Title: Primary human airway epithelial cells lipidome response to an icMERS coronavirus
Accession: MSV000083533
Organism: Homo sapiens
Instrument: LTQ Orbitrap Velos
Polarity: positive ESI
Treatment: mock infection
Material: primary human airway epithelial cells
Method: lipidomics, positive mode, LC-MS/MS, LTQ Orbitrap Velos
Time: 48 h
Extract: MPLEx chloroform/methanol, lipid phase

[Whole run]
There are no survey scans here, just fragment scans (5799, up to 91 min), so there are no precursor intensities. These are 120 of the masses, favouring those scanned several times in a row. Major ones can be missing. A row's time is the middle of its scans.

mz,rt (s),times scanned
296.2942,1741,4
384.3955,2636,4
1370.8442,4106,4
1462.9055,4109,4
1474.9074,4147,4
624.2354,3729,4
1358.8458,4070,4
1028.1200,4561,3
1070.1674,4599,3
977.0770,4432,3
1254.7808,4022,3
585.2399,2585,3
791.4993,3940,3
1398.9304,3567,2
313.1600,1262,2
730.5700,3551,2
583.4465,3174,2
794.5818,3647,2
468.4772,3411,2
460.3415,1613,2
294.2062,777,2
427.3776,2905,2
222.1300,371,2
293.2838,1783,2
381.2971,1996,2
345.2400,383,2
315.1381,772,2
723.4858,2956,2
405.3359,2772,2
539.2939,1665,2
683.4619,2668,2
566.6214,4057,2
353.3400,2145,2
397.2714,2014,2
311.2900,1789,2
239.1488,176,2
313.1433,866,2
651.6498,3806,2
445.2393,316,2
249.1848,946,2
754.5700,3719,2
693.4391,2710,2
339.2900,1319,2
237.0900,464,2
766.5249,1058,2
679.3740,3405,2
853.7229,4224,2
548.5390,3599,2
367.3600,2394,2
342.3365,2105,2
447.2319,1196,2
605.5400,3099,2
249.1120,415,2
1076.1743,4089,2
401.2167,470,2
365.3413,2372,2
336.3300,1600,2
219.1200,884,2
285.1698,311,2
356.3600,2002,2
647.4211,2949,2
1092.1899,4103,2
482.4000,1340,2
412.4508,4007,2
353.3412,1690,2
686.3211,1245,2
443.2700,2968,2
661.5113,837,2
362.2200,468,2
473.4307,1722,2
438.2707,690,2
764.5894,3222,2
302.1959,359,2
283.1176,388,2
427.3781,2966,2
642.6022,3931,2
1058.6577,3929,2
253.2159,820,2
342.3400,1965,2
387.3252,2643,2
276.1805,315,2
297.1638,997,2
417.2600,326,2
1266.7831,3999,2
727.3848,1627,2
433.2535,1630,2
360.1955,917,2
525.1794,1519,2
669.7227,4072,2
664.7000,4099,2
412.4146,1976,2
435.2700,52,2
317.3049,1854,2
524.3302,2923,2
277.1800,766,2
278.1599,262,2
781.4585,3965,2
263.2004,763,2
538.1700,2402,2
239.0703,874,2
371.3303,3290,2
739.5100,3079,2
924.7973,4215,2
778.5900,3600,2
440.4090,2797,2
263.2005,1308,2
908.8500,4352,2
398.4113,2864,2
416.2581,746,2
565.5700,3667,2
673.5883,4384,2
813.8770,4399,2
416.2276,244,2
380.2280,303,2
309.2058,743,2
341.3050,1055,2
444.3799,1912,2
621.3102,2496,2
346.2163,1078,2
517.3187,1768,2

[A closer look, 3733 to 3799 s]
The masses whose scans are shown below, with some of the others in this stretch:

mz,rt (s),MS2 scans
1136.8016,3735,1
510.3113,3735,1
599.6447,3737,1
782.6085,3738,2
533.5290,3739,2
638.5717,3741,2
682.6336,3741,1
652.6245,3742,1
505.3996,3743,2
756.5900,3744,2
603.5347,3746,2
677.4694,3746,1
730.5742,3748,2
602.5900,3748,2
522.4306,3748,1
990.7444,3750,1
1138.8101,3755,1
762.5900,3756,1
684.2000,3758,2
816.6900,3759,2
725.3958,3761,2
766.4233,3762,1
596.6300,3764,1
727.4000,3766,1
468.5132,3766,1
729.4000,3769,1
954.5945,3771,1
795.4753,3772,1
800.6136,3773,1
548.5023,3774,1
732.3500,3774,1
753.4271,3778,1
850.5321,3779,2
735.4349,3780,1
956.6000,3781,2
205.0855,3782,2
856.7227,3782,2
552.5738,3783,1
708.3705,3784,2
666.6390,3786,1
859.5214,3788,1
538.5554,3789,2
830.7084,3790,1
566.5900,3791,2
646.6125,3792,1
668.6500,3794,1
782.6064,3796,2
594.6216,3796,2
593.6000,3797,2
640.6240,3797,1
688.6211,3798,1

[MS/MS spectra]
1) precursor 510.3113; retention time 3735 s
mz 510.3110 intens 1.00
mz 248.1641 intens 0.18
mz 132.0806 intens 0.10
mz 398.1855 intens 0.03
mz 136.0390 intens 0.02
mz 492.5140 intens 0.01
[M+H]+ of C33H39N3O2, probably Cyasorb, CCCCCCCCOc1ccc(-c2nc(-c3ccc(C)cc3C)nc(-c3ccc(C)cc3C)n2)c(O)c1. Class: Phenol ethers.
Peaks: 510.3110 precursor; 398.1855 C25H24N3O2+; 248.1641 C15H22NO2+; 136.0390 C7H6NO2+; 132.0806 C9H10N+
Possible structures for C33H39N3O2 [M+H]+ (probability): Cyasorb, CCCCCCCCOc1ccc(-c2nc(-c3ccc(C)cc3C)nc(-c3ccc(C)cc3C)n2)c(O)c1 0.82; CCCCC(CC)COc1ccc(-c2nc(-c3ccc(C)cc3C)nc(-c3ccc(C)cc3C)n2)c(O)c1 0.03; something else 0.15

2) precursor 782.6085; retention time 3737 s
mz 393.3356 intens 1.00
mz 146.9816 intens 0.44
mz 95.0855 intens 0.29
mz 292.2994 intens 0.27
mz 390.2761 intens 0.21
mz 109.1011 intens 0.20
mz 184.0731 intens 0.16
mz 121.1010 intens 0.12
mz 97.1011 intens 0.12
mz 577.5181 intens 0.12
Likely formula C45H84NO7P ([M+H]+, ion C45H85NO7P+). Class: Glycerophospholipids.
Peaks: 577.5181 C37H69O4+; 393.3356 C25H45O3+; 390.2761 C20H41NO4P+; 292.2994 C20H38N+; 184.0731 C5H15NO4P+; 121.1010 C9H13+; 109.1011 C8H13+; 97.1011 C7H13+; 95.0855 C7H11+

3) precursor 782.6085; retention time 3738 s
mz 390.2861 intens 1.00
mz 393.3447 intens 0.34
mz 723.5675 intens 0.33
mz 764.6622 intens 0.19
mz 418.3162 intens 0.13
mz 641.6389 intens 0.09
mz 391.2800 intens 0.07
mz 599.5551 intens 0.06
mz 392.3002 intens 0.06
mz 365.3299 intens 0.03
The ion is C45H85NO7P+. A better scan would help confirm this.

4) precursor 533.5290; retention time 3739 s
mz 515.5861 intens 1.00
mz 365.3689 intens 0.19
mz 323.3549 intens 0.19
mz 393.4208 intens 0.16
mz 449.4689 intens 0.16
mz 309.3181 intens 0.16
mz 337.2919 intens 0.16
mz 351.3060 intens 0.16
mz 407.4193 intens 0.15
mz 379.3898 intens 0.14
Ion formula probably C36H69O2+. Some main peaks are unassigned, so the spectrum may be mixed.

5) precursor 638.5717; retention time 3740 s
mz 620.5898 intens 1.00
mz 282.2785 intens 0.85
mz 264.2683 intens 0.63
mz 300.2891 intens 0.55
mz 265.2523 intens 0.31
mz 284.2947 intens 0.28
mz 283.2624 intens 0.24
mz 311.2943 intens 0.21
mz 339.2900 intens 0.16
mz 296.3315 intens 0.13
The ion is C39H76NO5+. Class: Glycerolipids.
Peaks: 339.2900 C21H39O3+; 311.2943 C20H39O2+; 300.2891 C18H38NO2+; 296.3315 C20H42N+; 284.2947 C18H38NO+; 283.2624 C18H35O2+; 282.2785 C18H36NO+; 265.2523 C18H33O+; 264.2683 C18H34N+

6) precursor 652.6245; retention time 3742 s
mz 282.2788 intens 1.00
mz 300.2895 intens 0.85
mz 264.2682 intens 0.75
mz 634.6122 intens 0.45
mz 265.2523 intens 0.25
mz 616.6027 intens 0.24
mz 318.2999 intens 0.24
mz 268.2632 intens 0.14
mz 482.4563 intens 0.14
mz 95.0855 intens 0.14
Best formula C41H81NO4 as [M+H]+; not identified further.
Peaks: 634.6122 C41H80NO3+ (H2O lost); 616.6027 C41H78NO2+ (2 H2O lost); 482.4563 C30H60NO3+; 318.2999 C18H40NO3+; 300.2895 C18H38NO2+; 282.2788 C18H36NO+; 268.2632 C17H34NO+; 265.2523 C18H33O+; 264.2682 C18H34N+; 95.0855 C7H11+

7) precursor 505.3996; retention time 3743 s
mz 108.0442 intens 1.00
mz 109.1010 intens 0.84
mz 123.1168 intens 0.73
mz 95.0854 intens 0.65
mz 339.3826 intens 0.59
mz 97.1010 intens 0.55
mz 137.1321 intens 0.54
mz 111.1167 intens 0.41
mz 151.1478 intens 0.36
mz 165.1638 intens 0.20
By mass alone: 165.1638 C12H21+, 151.1478 C11H19+, 137.1321 C10H17+, 123.1168 C9H15+, 111.1167 C8H15+, 109.1010 C8H13+, 97.1010 C7H13+, 95.0854 C7H11+. Candidate ion formulas, none certain: C30H53N2O4+ 0.50. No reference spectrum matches.

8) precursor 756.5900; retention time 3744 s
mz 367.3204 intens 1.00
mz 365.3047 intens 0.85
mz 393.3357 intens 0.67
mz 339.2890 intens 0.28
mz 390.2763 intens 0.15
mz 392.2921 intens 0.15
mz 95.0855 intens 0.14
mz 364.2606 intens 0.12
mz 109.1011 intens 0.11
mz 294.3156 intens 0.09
The ion is C43H83NO7P+. Class: Glycerophospholipids.
Peaks: 393.3357 C25H45O3+; 390.2763 C20H41NO4P+; 367.3204 C23H43O3+; 365.3047 C23H41O3+; 364.2606 C18H39NO4P+; 339.2890 C21H39O3+; 294.3156 C20H40N+; 109.1011 C8H13+; 95.0855 C7H11+

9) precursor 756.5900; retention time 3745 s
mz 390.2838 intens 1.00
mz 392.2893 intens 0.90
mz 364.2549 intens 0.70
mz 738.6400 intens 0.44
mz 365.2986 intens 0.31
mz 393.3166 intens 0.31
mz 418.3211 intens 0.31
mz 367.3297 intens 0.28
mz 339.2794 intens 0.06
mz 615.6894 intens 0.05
The ion is C43H83NO7P+. A better scan would help confirm this.

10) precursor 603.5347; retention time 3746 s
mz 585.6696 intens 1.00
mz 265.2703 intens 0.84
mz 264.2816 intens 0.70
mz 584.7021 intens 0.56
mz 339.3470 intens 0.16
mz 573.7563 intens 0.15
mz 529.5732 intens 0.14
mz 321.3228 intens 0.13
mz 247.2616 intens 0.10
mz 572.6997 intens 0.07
Ion formula probably C39H71O4+. A better scan would help confirm this. Some main peaks are unassigned, so the spectrum may be mixed.

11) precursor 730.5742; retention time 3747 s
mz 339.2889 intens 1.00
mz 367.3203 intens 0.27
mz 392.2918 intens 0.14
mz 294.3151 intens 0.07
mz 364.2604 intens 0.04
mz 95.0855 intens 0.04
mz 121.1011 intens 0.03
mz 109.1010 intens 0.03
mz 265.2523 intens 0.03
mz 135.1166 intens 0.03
The ion is C41H81NO7P+. Class: Glycerophospholipids.
Peaks: 392.2918 C20H43NO4P+; 367.3203 C23H43O3+; 364.2604 C18H39NO4P+; 339.2889 C21H39O3+; 294.3151 C20H40N+

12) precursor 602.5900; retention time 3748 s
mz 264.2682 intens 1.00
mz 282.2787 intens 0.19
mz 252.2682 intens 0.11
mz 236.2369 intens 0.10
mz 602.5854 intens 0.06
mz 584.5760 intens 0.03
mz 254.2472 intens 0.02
A weak lead: Cer 40:2;O2, C40H77NO3, [M+H-H2O]+.
Peaks: 602.5854 precursor; 282.2787 C18H36NO+; 264.2682 C18H34N+; 252.2682 C17H34N+; 236.2369 C16H30N+

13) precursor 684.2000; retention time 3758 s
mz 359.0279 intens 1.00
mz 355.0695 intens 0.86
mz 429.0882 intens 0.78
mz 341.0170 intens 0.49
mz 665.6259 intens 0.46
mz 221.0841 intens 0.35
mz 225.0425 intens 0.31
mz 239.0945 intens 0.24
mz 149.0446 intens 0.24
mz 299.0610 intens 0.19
Likely siloxane background ion.

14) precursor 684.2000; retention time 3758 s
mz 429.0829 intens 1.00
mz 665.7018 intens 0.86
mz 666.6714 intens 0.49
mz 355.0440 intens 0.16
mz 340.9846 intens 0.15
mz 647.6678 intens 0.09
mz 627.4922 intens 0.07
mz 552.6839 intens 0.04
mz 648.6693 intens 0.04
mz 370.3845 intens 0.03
Likely siloxane background ion. A better scan would help confirm this.

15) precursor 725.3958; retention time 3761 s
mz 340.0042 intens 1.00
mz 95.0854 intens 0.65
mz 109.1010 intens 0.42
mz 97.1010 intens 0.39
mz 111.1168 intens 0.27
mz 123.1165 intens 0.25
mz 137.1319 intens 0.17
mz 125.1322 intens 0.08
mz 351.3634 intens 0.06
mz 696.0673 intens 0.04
By mass alone: 137.1319 C10H17+, 125.1322 C9H17+, 123.1165 C9H15+, 111.1168 C8H15+, 109.1010 C8H13+, 97.1010 C7H13+, 95.0854 C7H11+. No confident formula. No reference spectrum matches.

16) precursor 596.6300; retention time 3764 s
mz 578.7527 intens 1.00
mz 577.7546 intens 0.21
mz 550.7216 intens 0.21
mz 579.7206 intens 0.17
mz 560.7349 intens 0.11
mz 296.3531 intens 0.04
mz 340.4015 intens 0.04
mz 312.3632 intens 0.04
Likely inorganic or metal-containing ion.

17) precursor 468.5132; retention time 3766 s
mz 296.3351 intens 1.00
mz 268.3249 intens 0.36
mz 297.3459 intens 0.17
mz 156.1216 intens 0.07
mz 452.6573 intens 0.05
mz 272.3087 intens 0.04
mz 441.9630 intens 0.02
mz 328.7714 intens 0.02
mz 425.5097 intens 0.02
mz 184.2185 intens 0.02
Ion formula probably C31H66NO+. Some main peaks are unassigned, so the spectrum may be mixed.

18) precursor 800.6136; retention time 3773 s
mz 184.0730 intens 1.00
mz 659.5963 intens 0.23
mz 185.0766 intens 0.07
The ion is C45H87NO8P+.
Peaks: 659.5963 C43H79O4+; 184.0730 C5H15NO4P+

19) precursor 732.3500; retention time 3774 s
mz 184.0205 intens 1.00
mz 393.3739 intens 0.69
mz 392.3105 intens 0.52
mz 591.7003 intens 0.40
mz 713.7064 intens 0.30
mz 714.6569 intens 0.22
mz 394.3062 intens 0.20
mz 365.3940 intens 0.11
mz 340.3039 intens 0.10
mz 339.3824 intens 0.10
Candidate ion formulas, none certain: C41H54N3O5S2+ 0.19. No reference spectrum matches.

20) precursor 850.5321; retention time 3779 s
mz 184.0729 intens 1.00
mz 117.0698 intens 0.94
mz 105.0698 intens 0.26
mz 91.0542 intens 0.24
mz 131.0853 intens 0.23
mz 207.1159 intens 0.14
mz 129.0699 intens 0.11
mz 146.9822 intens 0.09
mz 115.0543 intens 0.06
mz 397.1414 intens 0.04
By mass alone: 131.0853 C10H11+, 129.0699 C10H9+, 117.0698 C9H9+, 115.0543 C9H7+, 105.0698 C8H9+, 91.0542 C7H7+. Often a marker: 91.0542 (benzyl or tropylium); isomers are possible. No confident formula. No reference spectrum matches.

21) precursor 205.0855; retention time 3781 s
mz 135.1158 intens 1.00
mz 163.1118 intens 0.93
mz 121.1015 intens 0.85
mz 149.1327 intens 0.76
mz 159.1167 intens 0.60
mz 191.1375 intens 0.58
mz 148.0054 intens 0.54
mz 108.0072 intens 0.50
Ion formula probably C12H13O3+. A better scan would help confirm this.

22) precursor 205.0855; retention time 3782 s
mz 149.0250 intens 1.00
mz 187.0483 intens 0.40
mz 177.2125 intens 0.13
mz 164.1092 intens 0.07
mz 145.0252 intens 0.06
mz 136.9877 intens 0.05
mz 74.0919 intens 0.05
Likely formula C12H12O3 ([M+H]+, ion C12H13O3+). Some main peaks are unassigned, so the spectrum may be mixed.

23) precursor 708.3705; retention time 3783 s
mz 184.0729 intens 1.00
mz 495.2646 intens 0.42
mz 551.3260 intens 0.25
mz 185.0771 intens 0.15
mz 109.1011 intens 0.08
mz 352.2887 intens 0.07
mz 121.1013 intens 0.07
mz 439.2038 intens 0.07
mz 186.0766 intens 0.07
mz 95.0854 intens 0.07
By mass alone: 121.1013 C9H13+, 109.1011 C8H13+, 95.0854 C7H11+. No confident formula. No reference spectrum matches.

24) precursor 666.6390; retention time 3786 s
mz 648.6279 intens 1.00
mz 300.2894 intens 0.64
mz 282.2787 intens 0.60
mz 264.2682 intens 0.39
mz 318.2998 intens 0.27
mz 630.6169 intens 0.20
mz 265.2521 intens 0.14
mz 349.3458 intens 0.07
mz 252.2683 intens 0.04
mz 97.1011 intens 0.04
Likely formula C42H83NO4 ([M+H]+, ion C42H84NO4+). Class: Sphingolipids.
Peaks: 648.6279 C42H82NO3+ (H2O lost); 630.6169 C42H80NO2+ (2 H2O lost); 349.3458 C24H45O+; 318.2998 C18H40NO3+; 300.2894 C18H38NO2+; 282.2787 C18H36NO+; 265.2521 C18H33O+; 264.2682 C18H34N+; 252.2683 C17H34N+

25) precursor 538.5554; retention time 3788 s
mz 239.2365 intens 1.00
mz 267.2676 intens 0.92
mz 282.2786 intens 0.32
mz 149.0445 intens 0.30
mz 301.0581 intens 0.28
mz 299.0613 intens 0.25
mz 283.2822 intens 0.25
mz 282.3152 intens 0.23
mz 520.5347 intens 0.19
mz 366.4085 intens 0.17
No confident formula. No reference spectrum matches.

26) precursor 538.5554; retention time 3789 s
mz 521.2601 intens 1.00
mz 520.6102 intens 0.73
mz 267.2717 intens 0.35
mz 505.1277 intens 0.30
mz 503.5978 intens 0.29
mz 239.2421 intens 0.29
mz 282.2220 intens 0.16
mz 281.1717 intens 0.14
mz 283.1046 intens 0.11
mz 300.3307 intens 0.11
Ion formula probably C35H72NO2+. Some main peaks are unassigned, so the spectrum may be mixed.

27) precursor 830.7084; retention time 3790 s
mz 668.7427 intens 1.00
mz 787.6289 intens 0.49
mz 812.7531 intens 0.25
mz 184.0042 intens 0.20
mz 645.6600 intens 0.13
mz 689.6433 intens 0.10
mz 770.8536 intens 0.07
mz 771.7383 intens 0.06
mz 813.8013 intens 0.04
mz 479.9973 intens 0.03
Ion formula probably C47H97N3O6P+. This ion alone may not settle the call.

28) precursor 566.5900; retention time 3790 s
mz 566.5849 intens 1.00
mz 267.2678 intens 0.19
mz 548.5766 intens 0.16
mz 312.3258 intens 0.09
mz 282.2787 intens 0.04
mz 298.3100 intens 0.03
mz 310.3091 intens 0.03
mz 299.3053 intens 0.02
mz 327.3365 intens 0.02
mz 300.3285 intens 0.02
Likely formula C37H75NO2 ([M+H]+, ion C37H76NO2+).
Peaks: 566.5849 precursor; 548.5766 C37H74NO+ (H2O lost); 312.3258 C20H42NO+; 310.3091 C20H40NO+; 298.3100 C19H40NO+; 282.2787 C18H36NO+; 267.2678 C18H35O+

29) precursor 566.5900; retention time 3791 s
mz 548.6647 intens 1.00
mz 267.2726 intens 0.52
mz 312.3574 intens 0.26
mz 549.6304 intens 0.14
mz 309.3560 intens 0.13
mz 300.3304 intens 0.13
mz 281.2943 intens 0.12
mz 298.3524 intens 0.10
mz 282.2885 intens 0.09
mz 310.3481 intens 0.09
The ion is C37H76NO2+. A better scan would help confirm this. Some main peaks are unassigned, so the spectrum may be mixed.

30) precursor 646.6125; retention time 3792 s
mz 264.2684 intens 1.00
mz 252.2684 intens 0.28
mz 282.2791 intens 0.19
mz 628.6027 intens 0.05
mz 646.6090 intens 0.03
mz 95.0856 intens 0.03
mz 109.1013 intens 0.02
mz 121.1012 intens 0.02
The fragments point to ceramide: Cer 18:1;O2/24:2, C42H79NO3, [M+H]+.
Peaks: 646.6090 precursor; 628.6027 C42H78NO2+ (H2O lost); 282.2791 C18H36NO+; 264.2684 C18H34N+; 252.2684 C17H34N+

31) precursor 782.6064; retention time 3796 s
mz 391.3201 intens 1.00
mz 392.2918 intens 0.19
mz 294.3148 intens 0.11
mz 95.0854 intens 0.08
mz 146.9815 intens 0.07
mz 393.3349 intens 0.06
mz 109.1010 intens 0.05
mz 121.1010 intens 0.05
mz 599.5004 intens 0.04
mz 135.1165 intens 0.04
The ion is C45H85NO7P+.
Peaks: 599.5004 C39H67O4+; 393.3349 C25H45O3+; 392.2918 C20H43NO4P+; 391.3201 C25H43O3+; 294.3148 C20H40N+; 121.1010 C9H13+; 109.1010 C8H13+; 95.0854 C7H11+

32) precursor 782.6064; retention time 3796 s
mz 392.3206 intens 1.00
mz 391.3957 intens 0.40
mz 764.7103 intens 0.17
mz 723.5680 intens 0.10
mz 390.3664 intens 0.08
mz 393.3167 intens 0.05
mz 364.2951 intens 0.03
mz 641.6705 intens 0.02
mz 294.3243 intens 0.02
The ion is C45H85NO7P+. Class: Glycerophospholipids. A better scan would help confirm this.
Peaks: 723.5680 C43H80O6P+ (C2H5NO lost); 393.3167 C28H41O+

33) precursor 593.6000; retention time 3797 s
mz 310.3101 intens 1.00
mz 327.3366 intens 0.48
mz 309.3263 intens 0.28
Likely CCCCCCCCCCCCCCCCCC(=O)NCCNC(=O)CCCCCCCCCCCCCCCCC or a close isomer (C38H76N2O2, [M+H]+). Class: Fatty Acyls.
Peaks: 327.3366 C20H43N2O+; 310.3101 C20H40NO+; 309.3263 C20H41N2+

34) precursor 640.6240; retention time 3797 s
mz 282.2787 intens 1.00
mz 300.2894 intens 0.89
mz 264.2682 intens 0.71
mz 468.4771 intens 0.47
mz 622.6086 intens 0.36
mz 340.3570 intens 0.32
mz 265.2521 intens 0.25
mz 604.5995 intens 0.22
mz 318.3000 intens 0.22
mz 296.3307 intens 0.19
Likely formula C40H81NO4 ([M+H]+, ion C40H82NO4+). Class: Sphingolipids.
Peaks: 604.5995 C40H78NO2+ (2 H2O lost); 468.4771 C30H62NO2+; 340.3570 C22H46NO+; 318.3000 C18H40NO3+; 300.2894 C18H38NO2+; 296.3307 C20H42N+; 282.2787 C18H36NO+; 265.2521 C18H33O+; 264.2682 C18H34N+

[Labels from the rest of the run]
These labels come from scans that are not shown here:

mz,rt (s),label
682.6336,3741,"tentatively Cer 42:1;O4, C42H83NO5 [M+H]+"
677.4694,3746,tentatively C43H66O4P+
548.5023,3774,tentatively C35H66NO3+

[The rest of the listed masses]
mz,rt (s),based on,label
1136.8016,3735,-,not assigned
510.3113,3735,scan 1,"likely Cyasorb, C33H39N3O2 [M+H]+, usually a lab contaminant"
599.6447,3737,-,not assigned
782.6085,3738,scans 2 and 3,probably C45H84NO7P [M+H]+
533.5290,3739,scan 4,tentatively C36H69O2+ (the spectrum may be mixed)
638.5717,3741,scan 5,C39H76NO5+
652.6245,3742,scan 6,probably C41H81NO4 [M+H]+
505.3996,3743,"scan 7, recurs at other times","not assigned (perhaps background, or a peak's tail)"
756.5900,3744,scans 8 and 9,C43H83NO7P+
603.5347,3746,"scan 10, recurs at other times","tentatively C39H71O4+ (the spectrum may be mixed) (perhaps background, or a peak's tail)"
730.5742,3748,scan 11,C41H81NO7P+
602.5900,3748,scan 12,"tentatively Cer 40:2;O2, C40H77NO3 [M+H-H2O]+"
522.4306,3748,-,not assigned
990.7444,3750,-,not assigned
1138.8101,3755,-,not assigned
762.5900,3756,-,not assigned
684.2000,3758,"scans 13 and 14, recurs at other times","probably a siloxane background ion (perhaps background, or a peak's tail)"
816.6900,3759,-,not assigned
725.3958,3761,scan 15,not assigned
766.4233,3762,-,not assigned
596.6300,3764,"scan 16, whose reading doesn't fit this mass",not assigned
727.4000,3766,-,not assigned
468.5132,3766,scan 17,tentatively C31H66NO+ (the spectrum may be mixed)
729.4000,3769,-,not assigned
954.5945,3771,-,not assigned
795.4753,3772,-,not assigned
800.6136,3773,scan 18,C45H87NO8P+
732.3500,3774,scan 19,not assigned
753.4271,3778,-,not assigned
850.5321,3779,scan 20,not assigned
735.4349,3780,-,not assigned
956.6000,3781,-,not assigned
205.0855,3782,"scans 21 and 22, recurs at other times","probably C12H12O3 [M+H]+ (the spectrum may be mixed) (perhaps background, or a peak's tail)"
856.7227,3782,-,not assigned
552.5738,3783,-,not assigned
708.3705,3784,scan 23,not assigned
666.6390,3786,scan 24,probably C42H83NO4 [M+H]+
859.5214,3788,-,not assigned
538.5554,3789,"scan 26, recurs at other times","tentatively C35H72NO2+ (the spectrum may be mixed) (perhaps background, or a peak's tail)"
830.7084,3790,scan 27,tentatively C47H97N3O6P+
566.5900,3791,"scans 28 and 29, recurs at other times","probably C37H75NO2 [M+H]+ (perhaps background, or a peak's tail)"
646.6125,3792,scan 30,"Cer 18:1;O2/24:2, C42H79NO3 [M+H]+"
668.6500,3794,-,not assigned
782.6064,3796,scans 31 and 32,C45H85NO7P+
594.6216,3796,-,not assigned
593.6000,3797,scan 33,"likely CCCCCCCCCCCCCCCCCC(=O)NCCNC(=O)CCCCCCCCCCCCCCCCC or an isomer, C38H76N2O2 [M+H]+, usually a lab contaminant"
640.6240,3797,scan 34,probably C40H81NO4 [M+H]+
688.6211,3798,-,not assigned